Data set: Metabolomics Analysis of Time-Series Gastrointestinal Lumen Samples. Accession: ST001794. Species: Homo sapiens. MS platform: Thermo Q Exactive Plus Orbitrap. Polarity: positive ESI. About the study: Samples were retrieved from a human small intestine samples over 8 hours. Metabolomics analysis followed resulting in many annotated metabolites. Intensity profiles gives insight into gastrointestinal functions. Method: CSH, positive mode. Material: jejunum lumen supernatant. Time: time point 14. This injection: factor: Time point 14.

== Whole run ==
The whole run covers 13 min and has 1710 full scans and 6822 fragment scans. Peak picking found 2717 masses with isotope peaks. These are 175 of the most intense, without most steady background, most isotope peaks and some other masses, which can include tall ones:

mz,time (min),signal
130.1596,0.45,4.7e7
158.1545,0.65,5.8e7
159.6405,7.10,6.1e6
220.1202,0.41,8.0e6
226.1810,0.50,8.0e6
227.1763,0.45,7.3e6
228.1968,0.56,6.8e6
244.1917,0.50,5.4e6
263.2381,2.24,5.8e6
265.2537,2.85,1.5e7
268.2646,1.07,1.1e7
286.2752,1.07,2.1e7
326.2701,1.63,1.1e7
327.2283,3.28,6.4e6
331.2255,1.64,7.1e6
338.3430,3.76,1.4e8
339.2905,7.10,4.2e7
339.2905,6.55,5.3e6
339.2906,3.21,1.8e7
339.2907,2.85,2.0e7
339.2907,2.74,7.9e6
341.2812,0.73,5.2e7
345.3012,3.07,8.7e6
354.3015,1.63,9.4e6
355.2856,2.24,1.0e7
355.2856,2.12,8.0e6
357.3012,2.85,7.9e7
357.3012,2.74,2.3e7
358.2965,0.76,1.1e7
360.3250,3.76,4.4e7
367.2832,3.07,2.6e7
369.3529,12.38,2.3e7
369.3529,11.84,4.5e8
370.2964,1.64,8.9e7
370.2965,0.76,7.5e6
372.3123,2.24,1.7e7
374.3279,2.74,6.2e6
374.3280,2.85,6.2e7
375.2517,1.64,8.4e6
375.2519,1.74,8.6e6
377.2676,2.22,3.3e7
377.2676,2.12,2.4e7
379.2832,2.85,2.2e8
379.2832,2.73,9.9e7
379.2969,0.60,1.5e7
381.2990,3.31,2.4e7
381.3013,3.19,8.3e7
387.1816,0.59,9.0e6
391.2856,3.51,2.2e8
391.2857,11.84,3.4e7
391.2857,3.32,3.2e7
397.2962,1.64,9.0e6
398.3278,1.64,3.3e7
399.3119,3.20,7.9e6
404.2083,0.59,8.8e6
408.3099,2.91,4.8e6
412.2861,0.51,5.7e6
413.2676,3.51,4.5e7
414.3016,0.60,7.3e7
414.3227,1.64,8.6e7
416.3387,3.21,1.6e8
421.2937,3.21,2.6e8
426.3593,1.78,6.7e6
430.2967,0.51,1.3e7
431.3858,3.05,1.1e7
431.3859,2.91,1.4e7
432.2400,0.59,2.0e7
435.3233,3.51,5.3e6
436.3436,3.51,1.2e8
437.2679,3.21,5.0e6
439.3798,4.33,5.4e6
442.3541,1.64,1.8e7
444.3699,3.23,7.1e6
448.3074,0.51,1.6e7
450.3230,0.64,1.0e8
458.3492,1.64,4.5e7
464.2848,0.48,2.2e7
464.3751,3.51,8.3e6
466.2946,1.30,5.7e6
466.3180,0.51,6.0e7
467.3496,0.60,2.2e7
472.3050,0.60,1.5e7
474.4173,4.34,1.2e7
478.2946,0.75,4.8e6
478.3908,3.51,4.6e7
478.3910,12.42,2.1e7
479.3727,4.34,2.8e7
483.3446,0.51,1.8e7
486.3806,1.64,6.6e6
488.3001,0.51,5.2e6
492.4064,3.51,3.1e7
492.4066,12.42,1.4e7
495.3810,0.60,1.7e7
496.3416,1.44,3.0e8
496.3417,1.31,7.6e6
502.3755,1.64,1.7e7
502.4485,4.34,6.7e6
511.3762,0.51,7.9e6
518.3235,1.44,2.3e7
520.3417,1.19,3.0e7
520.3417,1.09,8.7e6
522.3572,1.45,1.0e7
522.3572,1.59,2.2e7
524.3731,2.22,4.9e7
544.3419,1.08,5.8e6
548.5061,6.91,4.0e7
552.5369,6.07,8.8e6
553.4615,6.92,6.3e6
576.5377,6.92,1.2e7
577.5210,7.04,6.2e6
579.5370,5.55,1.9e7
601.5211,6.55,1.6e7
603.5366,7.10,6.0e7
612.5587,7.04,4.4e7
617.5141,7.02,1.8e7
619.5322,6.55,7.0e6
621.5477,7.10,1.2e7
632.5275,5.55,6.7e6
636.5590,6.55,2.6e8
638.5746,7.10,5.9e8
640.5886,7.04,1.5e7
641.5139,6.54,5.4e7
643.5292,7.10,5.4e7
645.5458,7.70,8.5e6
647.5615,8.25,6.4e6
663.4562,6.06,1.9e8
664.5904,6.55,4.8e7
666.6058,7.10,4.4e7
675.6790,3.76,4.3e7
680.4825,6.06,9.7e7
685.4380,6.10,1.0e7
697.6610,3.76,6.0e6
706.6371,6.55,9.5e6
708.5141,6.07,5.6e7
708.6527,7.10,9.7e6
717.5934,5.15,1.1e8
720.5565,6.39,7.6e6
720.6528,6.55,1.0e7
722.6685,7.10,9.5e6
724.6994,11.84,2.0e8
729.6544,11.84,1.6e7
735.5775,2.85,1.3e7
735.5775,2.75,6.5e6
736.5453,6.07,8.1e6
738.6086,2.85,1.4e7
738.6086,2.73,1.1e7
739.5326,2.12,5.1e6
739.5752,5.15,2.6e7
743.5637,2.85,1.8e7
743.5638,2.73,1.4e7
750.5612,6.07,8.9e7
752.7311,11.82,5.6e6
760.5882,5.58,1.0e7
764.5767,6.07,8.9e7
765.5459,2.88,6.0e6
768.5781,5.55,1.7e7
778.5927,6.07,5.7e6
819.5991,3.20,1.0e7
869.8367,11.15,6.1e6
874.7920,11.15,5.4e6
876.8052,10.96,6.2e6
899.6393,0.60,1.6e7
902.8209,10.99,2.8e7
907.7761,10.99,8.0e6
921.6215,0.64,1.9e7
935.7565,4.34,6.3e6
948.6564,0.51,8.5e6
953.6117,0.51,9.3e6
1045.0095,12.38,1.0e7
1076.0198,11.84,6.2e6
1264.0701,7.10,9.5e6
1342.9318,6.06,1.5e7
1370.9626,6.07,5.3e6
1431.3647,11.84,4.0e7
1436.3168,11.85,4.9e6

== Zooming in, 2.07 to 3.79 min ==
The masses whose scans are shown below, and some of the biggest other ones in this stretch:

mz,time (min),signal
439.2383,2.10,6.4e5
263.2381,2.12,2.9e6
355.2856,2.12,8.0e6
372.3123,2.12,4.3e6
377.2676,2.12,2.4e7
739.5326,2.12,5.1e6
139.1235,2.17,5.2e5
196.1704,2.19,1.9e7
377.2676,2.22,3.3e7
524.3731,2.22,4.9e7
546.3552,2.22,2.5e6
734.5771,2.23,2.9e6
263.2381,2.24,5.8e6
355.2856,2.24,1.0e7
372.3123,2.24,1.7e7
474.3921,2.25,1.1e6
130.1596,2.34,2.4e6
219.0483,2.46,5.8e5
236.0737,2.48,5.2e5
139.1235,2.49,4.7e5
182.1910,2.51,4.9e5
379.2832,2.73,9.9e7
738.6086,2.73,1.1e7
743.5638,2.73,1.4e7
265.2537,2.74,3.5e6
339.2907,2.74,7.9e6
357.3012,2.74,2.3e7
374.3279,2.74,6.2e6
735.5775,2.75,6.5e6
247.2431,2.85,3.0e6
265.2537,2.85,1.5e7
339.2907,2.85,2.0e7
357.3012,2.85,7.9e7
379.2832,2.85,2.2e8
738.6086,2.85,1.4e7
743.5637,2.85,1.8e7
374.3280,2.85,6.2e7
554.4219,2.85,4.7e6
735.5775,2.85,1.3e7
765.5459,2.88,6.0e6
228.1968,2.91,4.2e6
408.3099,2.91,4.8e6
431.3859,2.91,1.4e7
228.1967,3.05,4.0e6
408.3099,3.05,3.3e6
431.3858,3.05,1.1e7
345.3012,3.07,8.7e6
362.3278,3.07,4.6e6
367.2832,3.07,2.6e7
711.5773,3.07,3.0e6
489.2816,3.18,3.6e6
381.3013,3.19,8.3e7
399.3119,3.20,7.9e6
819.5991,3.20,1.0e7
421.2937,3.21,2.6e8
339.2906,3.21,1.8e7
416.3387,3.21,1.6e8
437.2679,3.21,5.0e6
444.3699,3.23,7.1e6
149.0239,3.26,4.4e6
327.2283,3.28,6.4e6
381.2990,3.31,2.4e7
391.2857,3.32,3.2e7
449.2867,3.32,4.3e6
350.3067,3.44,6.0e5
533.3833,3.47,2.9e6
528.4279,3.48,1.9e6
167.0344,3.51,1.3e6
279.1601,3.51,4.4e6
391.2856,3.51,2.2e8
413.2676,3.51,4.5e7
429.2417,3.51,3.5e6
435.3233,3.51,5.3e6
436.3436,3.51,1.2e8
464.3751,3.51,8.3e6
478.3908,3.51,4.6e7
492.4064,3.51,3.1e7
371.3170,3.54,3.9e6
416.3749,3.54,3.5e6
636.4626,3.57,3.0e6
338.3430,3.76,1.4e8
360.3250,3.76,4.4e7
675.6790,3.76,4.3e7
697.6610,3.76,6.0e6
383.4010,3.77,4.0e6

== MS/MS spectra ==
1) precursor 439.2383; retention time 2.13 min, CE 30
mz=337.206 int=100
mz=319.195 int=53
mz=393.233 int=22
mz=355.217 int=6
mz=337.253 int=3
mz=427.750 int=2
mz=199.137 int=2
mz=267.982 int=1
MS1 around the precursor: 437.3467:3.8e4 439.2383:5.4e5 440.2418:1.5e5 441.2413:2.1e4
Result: Formula candidates: C20H39O8S+, score 0.15. Losses from the precursor: CH2O2 to 393.233.

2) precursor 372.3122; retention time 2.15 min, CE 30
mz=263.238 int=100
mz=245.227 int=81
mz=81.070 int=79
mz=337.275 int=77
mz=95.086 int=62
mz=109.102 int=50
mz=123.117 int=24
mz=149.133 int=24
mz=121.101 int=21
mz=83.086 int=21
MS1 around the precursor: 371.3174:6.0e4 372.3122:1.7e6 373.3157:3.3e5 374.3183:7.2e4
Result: Ion formula C21H42NO4+; adduct and structure open.
Assigned peaks: 337.275: C21H37O3+ (loss of H2O + NH3); 263.238: C18H31O+; 245.227: C18H29+; 149.133: C11H17+; 123.117: C9H15+; 121.101: C9H13+; 109.102: C8H13+; 95.086: C7H11+; 83.086: C6H11+; 81.070: C6H9+

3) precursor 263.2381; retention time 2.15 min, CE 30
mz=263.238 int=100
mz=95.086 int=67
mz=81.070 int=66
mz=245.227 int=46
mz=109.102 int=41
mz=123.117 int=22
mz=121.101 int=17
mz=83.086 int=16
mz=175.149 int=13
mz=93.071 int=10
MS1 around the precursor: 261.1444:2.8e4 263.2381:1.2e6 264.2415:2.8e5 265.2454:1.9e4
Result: Elutes with scan 2, which has this ion among its fragments, so it may be a piece broken off in the ion source. Going by this scan only: Ion formula C18H31O+; adduct and structure open. Likely class: Fatty Acyls.
Assigned peaks: 263.238: C18H31O+ precursor; 245.227: C18H29+ (loss of H2O); 175.149: C13H19+ (loss of C5H12O); 123.117: C9H15+ (loss of C9H16O); 121.101: C9H13+ (loss of C9H18O); 109.102: C8H13+ (loss of C10H18O); 95.086: C7H11+ (loss of C11H20O); 93.071: C7H9+ (loss of C11H22O); 83.086: C6H11+ (loss of C12H20O); 81.070: C6H9+ (loss of C12H22O)

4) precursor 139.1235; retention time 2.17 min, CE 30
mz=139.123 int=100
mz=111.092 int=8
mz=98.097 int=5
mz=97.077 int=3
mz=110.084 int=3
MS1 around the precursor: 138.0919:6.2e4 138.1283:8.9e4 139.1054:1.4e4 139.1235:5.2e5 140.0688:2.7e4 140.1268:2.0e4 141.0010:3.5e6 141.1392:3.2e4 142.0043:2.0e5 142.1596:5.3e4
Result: Ion formula C8H15N2+; adduct and structure open.
Assigned peaks: 139.123: C8H15N2+ precursor; 111.092: C6H11N2+ (loss of C2H4); 98.097: C6H12N+ (loss of C2H3N); 97.077: C5H9N2+ (loss of C3H6)

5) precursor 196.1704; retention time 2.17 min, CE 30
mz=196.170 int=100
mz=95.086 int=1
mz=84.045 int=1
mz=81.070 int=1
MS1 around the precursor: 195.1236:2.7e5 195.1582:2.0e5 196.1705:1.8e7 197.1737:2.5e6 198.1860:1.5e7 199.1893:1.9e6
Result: Ion formula C12H22NO+; adduct and structure open.
Assigned peaks: 196.170: C12H22NO+ precursor; 95.086: C7H11+ (loss of C5H11NO); 84.045: C4H6NO+ (loss of C8H16); 81.070: C6H9+ (loss of C6H13NO)

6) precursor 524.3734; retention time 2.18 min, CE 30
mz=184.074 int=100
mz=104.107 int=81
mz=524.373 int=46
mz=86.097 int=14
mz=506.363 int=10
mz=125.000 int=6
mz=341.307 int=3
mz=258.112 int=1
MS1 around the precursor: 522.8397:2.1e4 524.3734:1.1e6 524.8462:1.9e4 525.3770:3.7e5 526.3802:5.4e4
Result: Lipid: LPC 18:0 (C26H54NO7P, [M+H]+).
Assigned peaks: 524.373: C26H55NO7P+ precursor; 506.363: C26H53NO6P+ (loss of H2O); 184.074: C5H15NO4P+; 125.000: C2H6O4P+; 104.107: C5H14NO+; 86.097: C5H12N+

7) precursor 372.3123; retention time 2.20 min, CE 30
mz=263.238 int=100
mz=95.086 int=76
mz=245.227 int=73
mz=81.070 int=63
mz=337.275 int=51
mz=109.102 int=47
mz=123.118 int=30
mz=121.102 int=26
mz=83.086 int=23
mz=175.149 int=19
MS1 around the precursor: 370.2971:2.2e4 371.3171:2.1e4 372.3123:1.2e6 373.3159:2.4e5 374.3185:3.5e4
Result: [M+NH4]+ of MG 18:2, C21H38O4; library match, given at the level the spectrum supports. The chain is known only by its carbons and double bonds. (monoacylglycerol).
Assigned peaks: 337.275: C21H37O3+ (loss of H2O + NH3); 263.238: C18H31O+; 245.227: C18H29+; 175.149: C13H19+; 123.118: C9H15+; 121.102: C9H13+; 109.102: C8H13+; 95.086: C7H11+; 83.086: C6H11+; 81.070: C6H9+

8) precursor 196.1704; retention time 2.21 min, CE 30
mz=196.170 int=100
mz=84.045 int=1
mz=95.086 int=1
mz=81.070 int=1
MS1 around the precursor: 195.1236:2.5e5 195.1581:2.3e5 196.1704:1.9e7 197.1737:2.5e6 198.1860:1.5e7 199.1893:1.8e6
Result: Ion formula C12H22NO+; adduct and structure open.
Assigned peaks: 196.170: C12H22NO+ precursor; 95.086: C7H11+ (loss of C5H11NO); 84.045: C4H6NO+ (loss of C8H16); 81.070: C6H9+ (loss of C6H13NO)

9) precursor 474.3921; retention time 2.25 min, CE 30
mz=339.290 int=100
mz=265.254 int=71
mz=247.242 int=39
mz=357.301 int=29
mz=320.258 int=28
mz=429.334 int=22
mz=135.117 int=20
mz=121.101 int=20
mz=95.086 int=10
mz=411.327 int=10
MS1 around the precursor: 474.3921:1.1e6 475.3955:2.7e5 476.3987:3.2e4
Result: Formula candidates: C25H52N3O5+, score 0.87. Top candidate: [M+H]+ of C25H51N3O5. Assuming C25H52N3O5+: assigned product ions: 429.334 C23H45N2O5+, 357.301 C21H41O4+, 339.290 C21H39O3+, 265.254 C18H33O+, 247.242 C18H31+, 135.117 C10H15+, 121.101 C9H13+, 95.086 C7H11+. Losses from the precursor: C2H7N to 429.334.

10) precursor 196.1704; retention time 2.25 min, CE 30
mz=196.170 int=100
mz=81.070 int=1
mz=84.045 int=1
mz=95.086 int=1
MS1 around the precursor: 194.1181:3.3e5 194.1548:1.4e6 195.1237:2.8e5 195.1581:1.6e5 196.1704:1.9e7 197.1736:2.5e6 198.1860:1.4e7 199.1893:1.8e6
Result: Ion formula C12H22NO+; adduct and structure open.
Assigned peaks: 196.170: C12H22NO+ precursor; 95.086: C7H11+ (loss of C5H11NO); 84.045: C4H6NO+ (loss of C8H16); 81.070: C6H9+ (loss of C6H13NO)

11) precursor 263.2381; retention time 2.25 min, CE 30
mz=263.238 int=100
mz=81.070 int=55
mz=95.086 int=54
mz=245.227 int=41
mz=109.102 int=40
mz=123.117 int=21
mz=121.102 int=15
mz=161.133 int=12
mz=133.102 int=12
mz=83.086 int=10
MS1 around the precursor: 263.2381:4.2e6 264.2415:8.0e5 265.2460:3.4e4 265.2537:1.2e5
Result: Appears at about the same time as scan 7, which has this ion among its fragments, so it may be a piece broken off in the ion source. From this scan alone: Ion formula C18H31O+; adduct and structure open. Likely class: Fatty Acyls.
Assigned peaks: 263.238: C18H31O+ precursor; 245.227: C18H29+ (loss of H2O); 161.133: C12H17+ (loss of C6H14O); 133.102: C10H13+ (loss of C8H18O); 123.117: C9H15+ (loss of C9H16O); 121.102: C9H13+ (loss of C9H18O); 109.102: C8H13+ (loss of C10H18O); 95.086: C7H11+ (loss of C11H20O); 83.086: C6H11+ (loss of C12H20O); 81.070: C6H9+ (loss of C12H22O)

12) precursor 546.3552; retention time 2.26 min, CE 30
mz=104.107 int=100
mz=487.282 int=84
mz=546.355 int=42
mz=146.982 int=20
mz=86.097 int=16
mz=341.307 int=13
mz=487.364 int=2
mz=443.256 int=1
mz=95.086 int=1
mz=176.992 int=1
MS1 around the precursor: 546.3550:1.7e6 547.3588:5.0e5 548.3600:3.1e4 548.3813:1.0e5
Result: Appears at about the same time as scan 6, and the two masses fit one molecule, C26H54NO7P, as [M+H]+ there and [M+Na]+ here. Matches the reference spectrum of LPC 18:0: C26H54NO7P, ion [M+Na]+. Compound class: lysophosphatidylcholine.
Assigned peaks: 546.355: C26H54NNaO7P+ precursor; 487.282: C23H45NaO7P+ (loss of C3H9N); 443.256: C21H41NaO6P+ (loss of C5H13NO); 341.307: C21H41O3+; 146.982: C2H5NaO4P+; 104.107: C5H14NO+; 95.086: C7H11+; 86.097: C5H12N+

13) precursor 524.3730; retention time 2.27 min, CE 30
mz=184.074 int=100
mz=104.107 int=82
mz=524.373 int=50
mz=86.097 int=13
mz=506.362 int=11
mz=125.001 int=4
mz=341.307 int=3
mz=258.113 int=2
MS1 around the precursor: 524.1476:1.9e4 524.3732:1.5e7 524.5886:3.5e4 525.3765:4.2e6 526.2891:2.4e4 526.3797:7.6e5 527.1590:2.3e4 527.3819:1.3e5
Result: lysophosphatidylcholine; LPC 18:0; C26H54NO7P; [M+H]+.
Assigned peaks: 524.373: C26H55NO7P+ precursor; 506.362: C26H53NO6P+ (loss of H2O); 184.074: C5H15NO4P+; 125.001: C2H6O4P+; 104.107: C5H14NO+; 86.097: C5H12N+

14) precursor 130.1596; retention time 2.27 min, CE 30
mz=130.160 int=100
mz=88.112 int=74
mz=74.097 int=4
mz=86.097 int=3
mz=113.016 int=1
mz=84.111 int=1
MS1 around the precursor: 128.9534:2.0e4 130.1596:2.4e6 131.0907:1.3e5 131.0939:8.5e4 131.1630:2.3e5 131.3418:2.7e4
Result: Ion formula C8H20N+; adduct and structure open. Likely class: Organonitrogen compounds.
Assigned peaks: 130.160: C8H20N+ precursor; 88.112: C5H14N+ (loss of C3H6); 86.097: C5H12N+ (loss of C3H8); 74.097: C4H12N+ (loss of C4H8)

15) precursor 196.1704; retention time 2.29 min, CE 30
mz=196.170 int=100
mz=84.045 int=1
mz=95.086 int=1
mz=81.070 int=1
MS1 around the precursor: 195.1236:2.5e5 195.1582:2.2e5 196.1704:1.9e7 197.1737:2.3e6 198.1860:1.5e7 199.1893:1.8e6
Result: Ion formula C12H22NO+; adduct and structure open.
Assigned peaks: 196.170: C12H22NO+ precursor; 95.086: C7H11+ (loss of C5H11NO); 84.045: C4H6NO+ (loss of C8H16); 81.070: C6H9+ (loss of C6H13NO)

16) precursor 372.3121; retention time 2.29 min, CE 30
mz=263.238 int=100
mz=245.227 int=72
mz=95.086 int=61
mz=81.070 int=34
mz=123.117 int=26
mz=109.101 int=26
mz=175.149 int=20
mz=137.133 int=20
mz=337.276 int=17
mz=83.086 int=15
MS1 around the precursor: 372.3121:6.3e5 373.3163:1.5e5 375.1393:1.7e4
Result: Ion formula C21H42NO4+; adduct and structure open.
Assigned peaks: 263.238: C18H31O+; 245.227: C18H29+; 175.149: C13H19+; 137.133: C10H17+; 123.117: C9H15+; 109.101: C8H13+; 95.086: C7H11+; 83.086: C6H11+; 81.070: C6H9+

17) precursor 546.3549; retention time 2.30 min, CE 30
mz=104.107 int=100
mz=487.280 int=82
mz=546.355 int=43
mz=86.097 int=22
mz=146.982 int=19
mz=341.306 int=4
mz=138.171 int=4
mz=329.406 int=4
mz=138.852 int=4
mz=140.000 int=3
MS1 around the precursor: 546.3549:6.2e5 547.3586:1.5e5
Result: Comes out with scan 6, and the two masses fit one molecule, C26H54NO7P, as [M+H]+ there and [M+Na]+ here. [M+Na]+ of LPC 18:0, C26H54NO7P; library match, given at the level the spectrum supports. Belongs to lysophosphatidylcholine.
Assigned peaks: 546.355: C26H54NNaO7P+ precursor; 487.280: C23H45NaO7P+ (loss of C3H9N); 341.306: C21H41O3+; 146.982: C2H5NaO4P+; 104.107: C5H14NO+; 86.097: C5H12N+

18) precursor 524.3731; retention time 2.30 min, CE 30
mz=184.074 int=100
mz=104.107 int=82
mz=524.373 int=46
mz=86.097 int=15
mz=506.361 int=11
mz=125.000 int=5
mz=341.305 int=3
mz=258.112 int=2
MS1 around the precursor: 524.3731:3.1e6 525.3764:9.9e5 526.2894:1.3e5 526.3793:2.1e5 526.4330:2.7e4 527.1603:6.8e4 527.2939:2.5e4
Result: [M+H]+ of LPC 18:0, C26H54NO7P (rule-based lipid annotation).
Assigned peaks: 524.373: C26H55NO7P+ precursor; 506.361: C26H53NO6P+ (loss of H2O); 184.074: C5H15NO4P+; 125.000: C2H6O4P+; 104.107: C5H14NO+; 86.097: C5H12N+

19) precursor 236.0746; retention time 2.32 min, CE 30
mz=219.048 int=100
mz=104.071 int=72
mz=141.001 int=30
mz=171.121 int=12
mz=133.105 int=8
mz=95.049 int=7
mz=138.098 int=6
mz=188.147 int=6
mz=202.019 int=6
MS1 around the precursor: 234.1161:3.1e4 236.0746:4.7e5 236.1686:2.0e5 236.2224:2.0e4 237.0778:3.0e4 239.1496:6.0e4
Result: Ion formula C12H14NO2S+; adduct and structure open. This ion alone may not settle the call.
Assigned peaks: 219.048: C12H11O2S+ (loss of NH3); 141.001: C6H5O2S+ (loss of C6H9N); 95.049: C6H7O+ (loss of C6H7NOS)

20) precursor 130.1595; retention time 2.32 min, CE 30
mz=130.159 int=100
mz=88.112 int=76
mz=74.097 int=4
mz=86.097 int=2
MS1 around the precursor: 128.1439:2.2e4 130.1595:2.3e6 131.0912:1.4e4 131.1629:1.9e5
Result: Ion formula C8H20N+; adduct and structure open. Likely class: Organonitrogen compounds.
Assigned peaks: 130.159: C8H20N+ precursor; 88.112: C5H14N+ (loss of C3H6); 74.097: C4H12N+ (loss of C4H8)

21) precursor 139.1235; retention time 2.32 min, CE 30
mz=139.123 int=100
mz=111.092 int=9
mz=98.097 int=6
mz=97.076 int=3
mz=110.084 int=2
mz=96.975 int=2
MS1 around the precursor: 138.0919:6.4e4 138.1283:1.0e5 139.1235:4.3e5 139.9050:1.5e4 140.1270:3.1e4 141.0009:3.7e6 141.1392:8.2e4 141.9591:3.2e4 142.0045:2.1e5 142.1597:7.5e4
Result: Ion formula C8H15N2+; adduct and structure open.
Assigned peaks: 139.123: C8H15N2+ precursor; 111.092: C6H11N2+ (loss of C2H4); 98.097: C6H12N+ (loss of C2H3N); 97.076: C5H9N2+ (loss of C3H6)

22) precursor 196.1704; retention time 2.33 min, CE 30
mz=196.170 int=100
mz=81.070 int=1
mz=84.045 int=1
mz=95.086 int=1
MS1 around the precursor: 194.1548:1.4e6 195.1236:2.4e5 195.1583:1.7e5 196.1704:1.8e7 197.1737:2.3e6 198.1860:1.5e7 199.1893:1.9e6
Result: Ion formula C12H22NO+; adduct and structure open.
Assigned peaks: 196.170: C12H22NO+ precursor; 95.086: C7H11+ (loss of C5H11NO); 84.045: C4H6NO+ (loss of C8H16); 81.070: C6H9+ (loss of C6H13NO)

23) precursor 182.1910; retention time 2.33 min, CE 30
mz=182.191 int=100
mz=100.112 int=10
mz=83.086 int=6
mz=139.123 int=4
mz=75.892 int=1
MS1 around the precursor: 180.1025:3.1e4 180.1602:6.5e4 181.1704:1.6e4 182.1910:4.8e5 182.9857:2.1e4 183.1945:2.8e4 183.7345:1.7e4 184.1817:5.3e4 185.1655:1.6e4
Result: Ion formula C12H24N+; adduct and structure open.
Assigned peaks: 182.191: C12H24N+ precursor; 100.112: C6H14N+ (loss of C6H10); 83.086: C6H11+ (loss of C6H13N)

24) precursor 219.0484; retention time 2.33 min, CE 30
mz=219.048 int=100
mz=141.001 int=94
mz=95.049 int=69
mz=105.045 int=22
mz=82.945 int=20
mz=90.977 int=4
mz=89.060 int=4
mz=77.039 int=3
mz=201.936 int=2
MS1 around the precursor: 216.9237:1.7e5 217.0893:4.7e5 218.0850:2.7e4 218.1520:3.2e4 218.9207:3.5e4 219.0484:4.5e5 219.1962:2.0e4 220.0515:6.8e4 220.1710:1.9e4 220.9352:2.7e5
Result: Ion formula C12H11O2S+; adduct and structure open. Likely class: Benzene and substituted derivatives.
Assigned peaks: 219.048: C12H11O2S+ precursor; 141.001: C6H5O2S+ (loss of C6H6); 95.049: C6H7O+ (loss of C6H4OS)

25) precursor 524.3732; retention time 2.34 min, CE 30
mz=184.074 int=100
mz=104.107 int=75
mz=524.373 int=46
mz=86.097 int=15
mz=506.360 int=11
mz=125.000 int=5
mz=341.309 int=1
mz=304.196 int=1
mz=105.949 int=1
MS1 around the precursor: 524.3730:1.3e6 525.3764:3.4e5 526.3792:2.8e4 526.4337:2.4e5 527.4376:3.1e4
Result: Fragments are those of a lysophosphatidylcholine. Mass fits LPC 18:0, C26H54NO7P, as [M+H]+.
Assigned peaks: 524.373: C26H55NO7P+ precursor; 184.074: C5H15NO4P+; 125.000: C2H6O4P+; 104.107: C5H14NO+; 86.097: C5H12N+

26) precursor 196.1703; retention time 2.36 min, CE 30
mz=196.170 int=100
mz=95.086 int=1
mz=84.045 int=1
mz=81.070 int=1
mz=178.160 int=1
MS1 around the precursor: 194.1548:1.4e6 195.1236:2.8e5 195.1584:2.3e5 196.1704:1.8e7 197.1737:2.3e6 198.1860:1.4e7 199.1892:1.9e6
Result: Ion formula C12H22NO+; adduct and structure open.
Assigned peaks: 196.170: C12H22NO+ precursor; 178.160: C12H20N+ (loss of H2O); 95.086: C7H11+ (loss of C5H11NO); 84.045: C4H6NO+ (loss of C8H16); 81.070: C6H9+ (loss of C6H13NO)

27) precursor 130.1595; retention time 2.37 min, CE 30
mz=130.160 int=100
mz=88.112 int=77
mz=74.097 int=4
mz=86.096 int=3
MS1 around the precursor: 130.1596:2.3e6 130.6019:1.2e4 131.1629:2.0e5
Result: Ion formula C8H20N+; adduct and structure open. Likely class: Organonitrogen compounds.
Assigned peaks: 130.160: C8H20N+ precursor; 88.112: C5H14N+ (loss of C3H6); 86.096: C5H12N+ (loss of C3H8); 74.097: C4H12N+ (loss of C4H8)

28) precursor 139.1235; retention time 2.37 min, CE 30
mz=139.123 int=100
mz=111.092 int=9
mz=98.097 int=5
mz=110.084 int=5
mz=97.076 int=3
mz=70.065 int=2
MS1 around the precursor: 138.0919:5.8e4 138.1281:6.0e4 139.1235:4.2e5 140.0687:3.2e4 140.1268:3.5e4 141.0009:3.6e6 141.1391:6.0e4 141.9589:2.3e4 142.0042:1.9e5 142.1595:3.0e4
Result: Ion formula C8H15N2+; adduct and structure open.
Assigned peaks: 139.123: C8H15N2+ precursor; 111.092: C6H11N2+ (loss of C2H4); 98.097: C6H12N+ (loss of C2H3N); 97.076: C5H9N2+ (loss of C3H6); 70.065: C4H8N+ (loss of C4H7N)

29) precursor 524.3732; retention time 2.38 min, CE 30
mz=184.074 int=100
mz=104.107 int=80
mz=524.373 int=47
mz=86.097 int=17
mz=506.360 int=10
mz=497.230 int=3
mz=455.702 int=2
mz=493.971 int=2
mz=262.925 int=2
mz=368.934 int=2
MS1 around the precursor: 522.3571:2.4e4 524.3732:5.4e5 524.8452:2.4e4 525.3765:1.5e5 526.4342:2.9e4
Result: Lipid: LPC 18:0 (C26H54NO7P, [M+H]+).
Assigned peaks: 524.373: C26H55NO7P+ precursor; 184.074: C5H15NO4P+; 104.107: C5H14NO+; 86.097: C5H12N+

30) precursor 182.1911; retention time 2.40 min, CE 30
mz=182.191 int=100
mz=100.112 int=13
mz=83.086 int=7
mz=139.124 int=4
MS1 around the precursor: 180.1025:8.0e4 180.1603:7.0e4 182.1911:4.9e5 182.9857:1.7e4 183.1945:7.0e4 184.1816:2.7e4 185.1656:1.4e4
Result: Ion formula C12H24N+; adduct and structure open.
Assigned peaks: 182.191: C12H24N+ precursor; 100.112: C6H14N+ (loss of C6H10); 83.086: C6H11+ (loss of C6H13N)

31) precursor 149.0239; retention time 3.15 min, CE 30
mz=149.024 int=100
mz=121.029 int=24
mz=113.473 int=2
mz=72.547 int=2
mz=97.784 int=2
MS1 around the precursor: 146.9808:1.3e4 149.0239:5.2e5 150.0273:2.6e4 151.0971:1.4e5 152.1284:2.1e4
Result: Ion formula C8H5O3+; adduct and structure open. This scan alone may not settle the call.
Assigned peaks: 149.024: C8H5O3+ precursor; 121.029: C7H5O2+ (loss of CO)

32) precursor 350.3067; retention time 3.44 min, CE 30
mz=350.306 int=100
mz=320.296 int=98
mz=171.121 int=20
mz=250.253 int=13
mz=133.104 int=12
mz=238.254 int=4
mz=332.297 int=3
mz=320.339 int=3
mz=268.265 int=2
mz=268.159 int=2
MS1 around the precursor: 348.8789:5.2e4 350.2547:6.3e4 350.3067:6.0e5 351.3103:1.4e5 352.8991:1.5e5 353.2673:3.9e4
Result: Ion formula C22H40NO2+; adduct and structure open.
Assigned peaks: 350.306: C22H40NO2+ precursor; 320.296: C21H38NO+ (loss of CH2O); 250.253: C17H32N+ (loss of C5H8O2)

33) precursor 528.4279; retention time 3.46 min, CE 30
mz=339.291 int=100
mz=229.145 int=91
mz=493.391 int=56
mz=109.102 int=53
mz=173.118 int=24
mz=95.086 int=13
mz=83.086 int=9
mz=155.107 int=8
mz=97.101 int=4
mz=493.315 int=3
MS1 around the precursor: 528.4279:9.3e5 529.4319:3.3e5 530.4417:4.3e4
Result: Ion formula C30H58NO6+; adduct and structure open. Likely class: Glycerolipids.
Assigned peaks: 493.391: C30H53O5+ (loss of H2O + NH3); 339.291: C21H39O3+ (loss of C9H19NO3); 229.145: C12H21O4+; 173.118: C9H17O3+; 155.107: C9H15O2+; 109.102: C8H13+; 97.101: C7H13+; 95.086: C7H11+; 83.086: C6H11+

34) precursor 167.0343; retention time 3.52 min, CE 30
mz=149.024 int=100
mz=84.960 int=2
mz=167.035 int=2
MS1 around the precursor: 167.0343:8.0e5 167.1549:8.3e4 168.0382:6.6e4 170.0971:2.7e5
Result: Ion formula C8H7O4+; adduct and structure open. Possibly formed in the source.
Assigned peaks: 167.035: C8H7O4+ precursor; 149.024: C8H5O3+ (loss of H2O)

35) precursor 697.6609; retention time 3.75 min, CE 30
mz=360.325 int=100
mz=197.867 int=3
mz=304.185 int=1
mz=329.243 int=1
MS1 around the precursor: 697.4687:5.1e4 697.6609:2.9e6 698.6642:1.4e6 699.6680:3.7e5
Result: Ion formula C44H86N2NaO2+; adduct and structure open. This ion alone may not settle the call.
Assigned peaks: 360.325: C22H43NNaO+

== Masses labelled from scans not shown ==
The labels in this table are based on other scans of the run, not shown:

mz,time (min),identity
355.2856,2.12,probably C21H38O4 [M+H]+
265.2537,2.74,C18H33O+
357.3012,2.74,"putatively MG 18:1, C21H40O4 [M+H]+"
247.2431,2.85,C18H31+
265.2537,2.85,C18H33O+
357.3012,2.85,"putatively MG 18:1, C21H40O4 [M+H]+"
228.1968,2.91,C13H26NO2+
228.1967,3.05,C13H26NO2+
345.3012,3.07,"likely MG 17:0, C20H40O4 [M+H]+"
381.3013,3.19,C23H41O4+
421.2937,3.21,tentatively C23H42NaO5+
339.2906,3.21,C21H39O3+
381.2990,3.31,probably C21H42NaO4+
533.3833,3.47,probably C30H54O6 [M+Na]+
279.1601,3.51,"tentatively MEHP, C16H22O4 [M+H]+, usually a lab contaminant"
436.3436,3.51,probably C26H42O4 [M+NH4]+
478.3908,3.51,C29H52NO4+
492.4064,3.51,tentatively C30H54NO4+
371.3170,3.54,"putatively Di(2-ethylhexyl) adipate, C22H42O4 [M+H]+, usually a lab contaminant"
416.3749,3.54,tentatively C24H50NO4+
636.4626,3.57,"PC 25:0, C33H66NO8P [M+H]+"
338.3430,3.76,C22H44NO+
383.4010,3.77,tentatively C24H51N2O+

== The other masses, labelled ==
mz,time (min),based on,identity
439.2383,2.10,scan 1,unknown
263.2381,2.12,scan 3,C18H31O+
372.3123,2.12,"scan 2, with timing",probably [M+NH4]+ of the molecule that gives 355.2856 (C21H38O4)
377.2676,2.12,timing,probably [M+Na]+ of the molecule that gives 355.2856 (C21H38O4)
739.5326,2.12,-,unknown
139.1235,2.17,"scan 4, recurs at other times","C8H15N2+ (perhaps background, or a peak's tail)"
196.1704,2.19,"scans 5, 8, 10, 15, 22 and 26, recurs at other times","C12H22NO+ (perhaps background, or a peak's tail)"
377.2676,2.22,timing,probably [M+Na]+ of the molecule that gives 372.3123 (putatively MG 18:2)
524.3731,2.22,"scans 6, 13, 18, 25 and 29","LPC 18:0, C26H54NO7P [M+H]+"
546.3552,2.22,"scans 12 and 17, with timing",probably [M+Na]+ of the molecule that gives 524.3731 (LPC 18:0)
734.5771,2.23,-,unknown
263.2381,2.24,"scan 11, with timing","C18H31O+, probably an in-source fragment of the molecule that gives 372.3123 (putatively MG 18:2)"
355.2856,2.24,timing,probably [M+H]+ of the molecule that gives 372.3123 (putatively MG 18:2)
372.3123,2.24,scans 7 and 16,"putatively MG 18:2, C21H38O4 [M+NH4]+"
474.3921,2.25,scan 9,unknown
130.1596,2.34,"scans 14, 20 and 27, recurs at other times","C8H20N+ (perhaps background, or a peak's tail)"
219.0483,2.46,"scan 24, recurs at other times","C12H11O2S+ (perhaps background, or a peak's tail)"
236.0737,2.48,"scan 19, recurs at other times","probably C12H14NO2S+ (perhaps background, or a peak's tail)"
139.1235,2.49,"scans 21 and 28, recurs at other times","C8H15N2+ (perhaps background, or a peak's tail)"
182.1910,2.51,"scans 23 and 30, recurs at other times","C12H24N+ (perhaps background, or a peak's tail)"
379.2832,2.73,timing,probably [M+Na]+ of the molecule that gives 357.3012 (putatively MG 18:1)
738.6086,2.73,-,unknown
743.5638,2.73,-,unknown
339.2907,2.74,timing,probably [M+H-H2O]+ of the molecule that gives 357.3012 (putatively MG 18:1)
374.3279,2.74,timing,probably [M+NH4]+ of the molecule that gives 357.3012 (putatively MG 18:1)
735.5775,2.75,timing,probably [2M+Na]+ of the molecule that gives 357.3012 (putatively MG 18:1)
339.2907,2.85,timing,probably [M+H-H2O]+ of the molecule that gives 357.3012 (putatively MG 18:1)
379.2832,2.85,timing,probably [M+Na]+ of the molecule that gives 357.3012 (putatively MG 18:1)
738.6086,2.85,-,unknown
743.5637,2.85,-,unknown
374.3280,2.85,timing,probably [M+NH4]+ of the molecule that gives 357.3012 (putatively MG 18:1)
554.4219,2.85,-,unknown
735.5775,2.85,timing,probably [2M+Na]+ of the molecule that gives 357.3012 (putatively MG 18:1)
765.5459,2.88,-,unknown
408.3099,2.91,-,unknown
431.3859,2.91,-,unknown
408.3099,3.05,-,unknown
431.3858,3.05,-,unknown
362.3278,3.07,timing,probably [M+NH4]+ of the molecule that gives 345.3012 (likely MG 17:0)
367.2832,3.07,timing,probably [M+Na]+ of the molecule that gives 345.3012 (likely MG 17:0)
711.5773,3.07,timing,probably [2M+Na]+ of the molecule that gives 345.3012 (likely MG 17:0)
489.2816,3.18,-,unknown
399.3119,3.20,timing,probably [M+H]+ of the molecule that gives 421.2937 (tentatively C23H42O5)
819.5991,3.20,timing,probably [2M+Na]+ of the molecule that gives 421.2937 (tentatively C23H42O5)
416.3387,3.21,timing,probably [M+NH4]+ of the molecule that gives 421.2937 (tentatively C23H42O5)
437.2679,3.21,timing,probably [M+K]+ of the molecule that gives 421.2937 (tentatively C23H42O5)
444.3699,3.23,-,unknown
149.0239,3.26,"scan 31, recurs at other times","probably C8H5O3+ (perhaps background, or a peak's tail)"
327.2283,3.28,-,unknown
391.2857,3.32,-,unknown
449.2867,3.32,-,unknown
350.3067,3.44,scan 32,C22H40NO2+
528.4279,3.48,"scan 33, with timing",probably [M+NH4]+ of the molecule that gives 533.3833 (C30H54O6)
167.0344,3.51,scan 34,C8H7O4+
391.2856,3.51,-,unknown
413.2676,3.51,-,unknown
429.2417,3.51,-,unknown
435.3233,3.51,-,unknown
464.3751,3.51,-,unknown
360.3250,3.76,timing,probably [M+Na]+ of the molecule that gives 338.3430 (C22H43NO)
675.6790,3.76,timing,probably [2M+H]+ of the molecule that gives 338.3430 (C22H43NO)
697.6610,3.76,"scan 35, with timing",probably [2M+Na]+ of the molecule that gives 338.3430 (C22H43NO)

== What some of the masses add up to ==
- At 2.12 min, 3 masses probably come from one molecule, C21H38O4: 355.2856 [M+H]+, 377.2676 [M+Na]+ and 372.3123 [M+NH4]+.
- At 2.22 min, 2 masses probably come from one molecule, LPC 18:0 (C26H54NO7P): 524.3731 [M+H]+ and 546.3552 [M+Na]+.
- At 2.24 min, 4 masses probably come from one molecule, putatively MG 18:2 (C21H38O4): 372.3123 [M+NH4]+, 355.2856 [M+H]+, 377.2676 [M+Na]+ and 263.2381 fragment.
- At 2.74 min, 5 masses probably come from one molecule, putatively MG 18:1 (C21H40O4): 357.3012 [M+H]+, 379.2832 [M+Na]+, 374.3279 [M+NH4]+, 339.2907 [M+H-H2O]+ and 735.5775 [2M+Na]+.
- At 2.85 min, 5 masses probably come from one molecule, putatively MG 18:1 (C21H40O4): 357.3012 [M+H]+, 379.2832 [M+Na]+, 374.3280 [M+NH4]+, 339.2907 [M+H-H2O]+ and 735.5775 [2M+Na]+.
- At 3.07 min, 4 masses probably come from one molecule, likely MG 17:0 (C20H40O4): 345.3012 [M+H]+, 367.2832 [M+Na]+, 362.3278 [M+NH4]+ and 711.5773 [2M+Na]+.
- At 3.21 min, 5 masses probably come from one molecule, C23H42O5: 421.2937 [M+Na]+, 399.3119 [M+H]+, 416.3387 [M+NH4]+, 437.2679 [M+K]+ and 819.5991 [2M+Na]+.
- At 3.47 min, 2 masses probably come from one molecule, C30H54O6: 533.3833 [M+Na]+ and 528.4279 [M+NH4]+.
- At 3.76 min, 4 masses probably come from one molecule, C22H43NO: 338.3430 [M+H]+, 360.3250 [M+Na]+, 675.6790 [2M+H]+ and 697.6610 [2M+Na]+.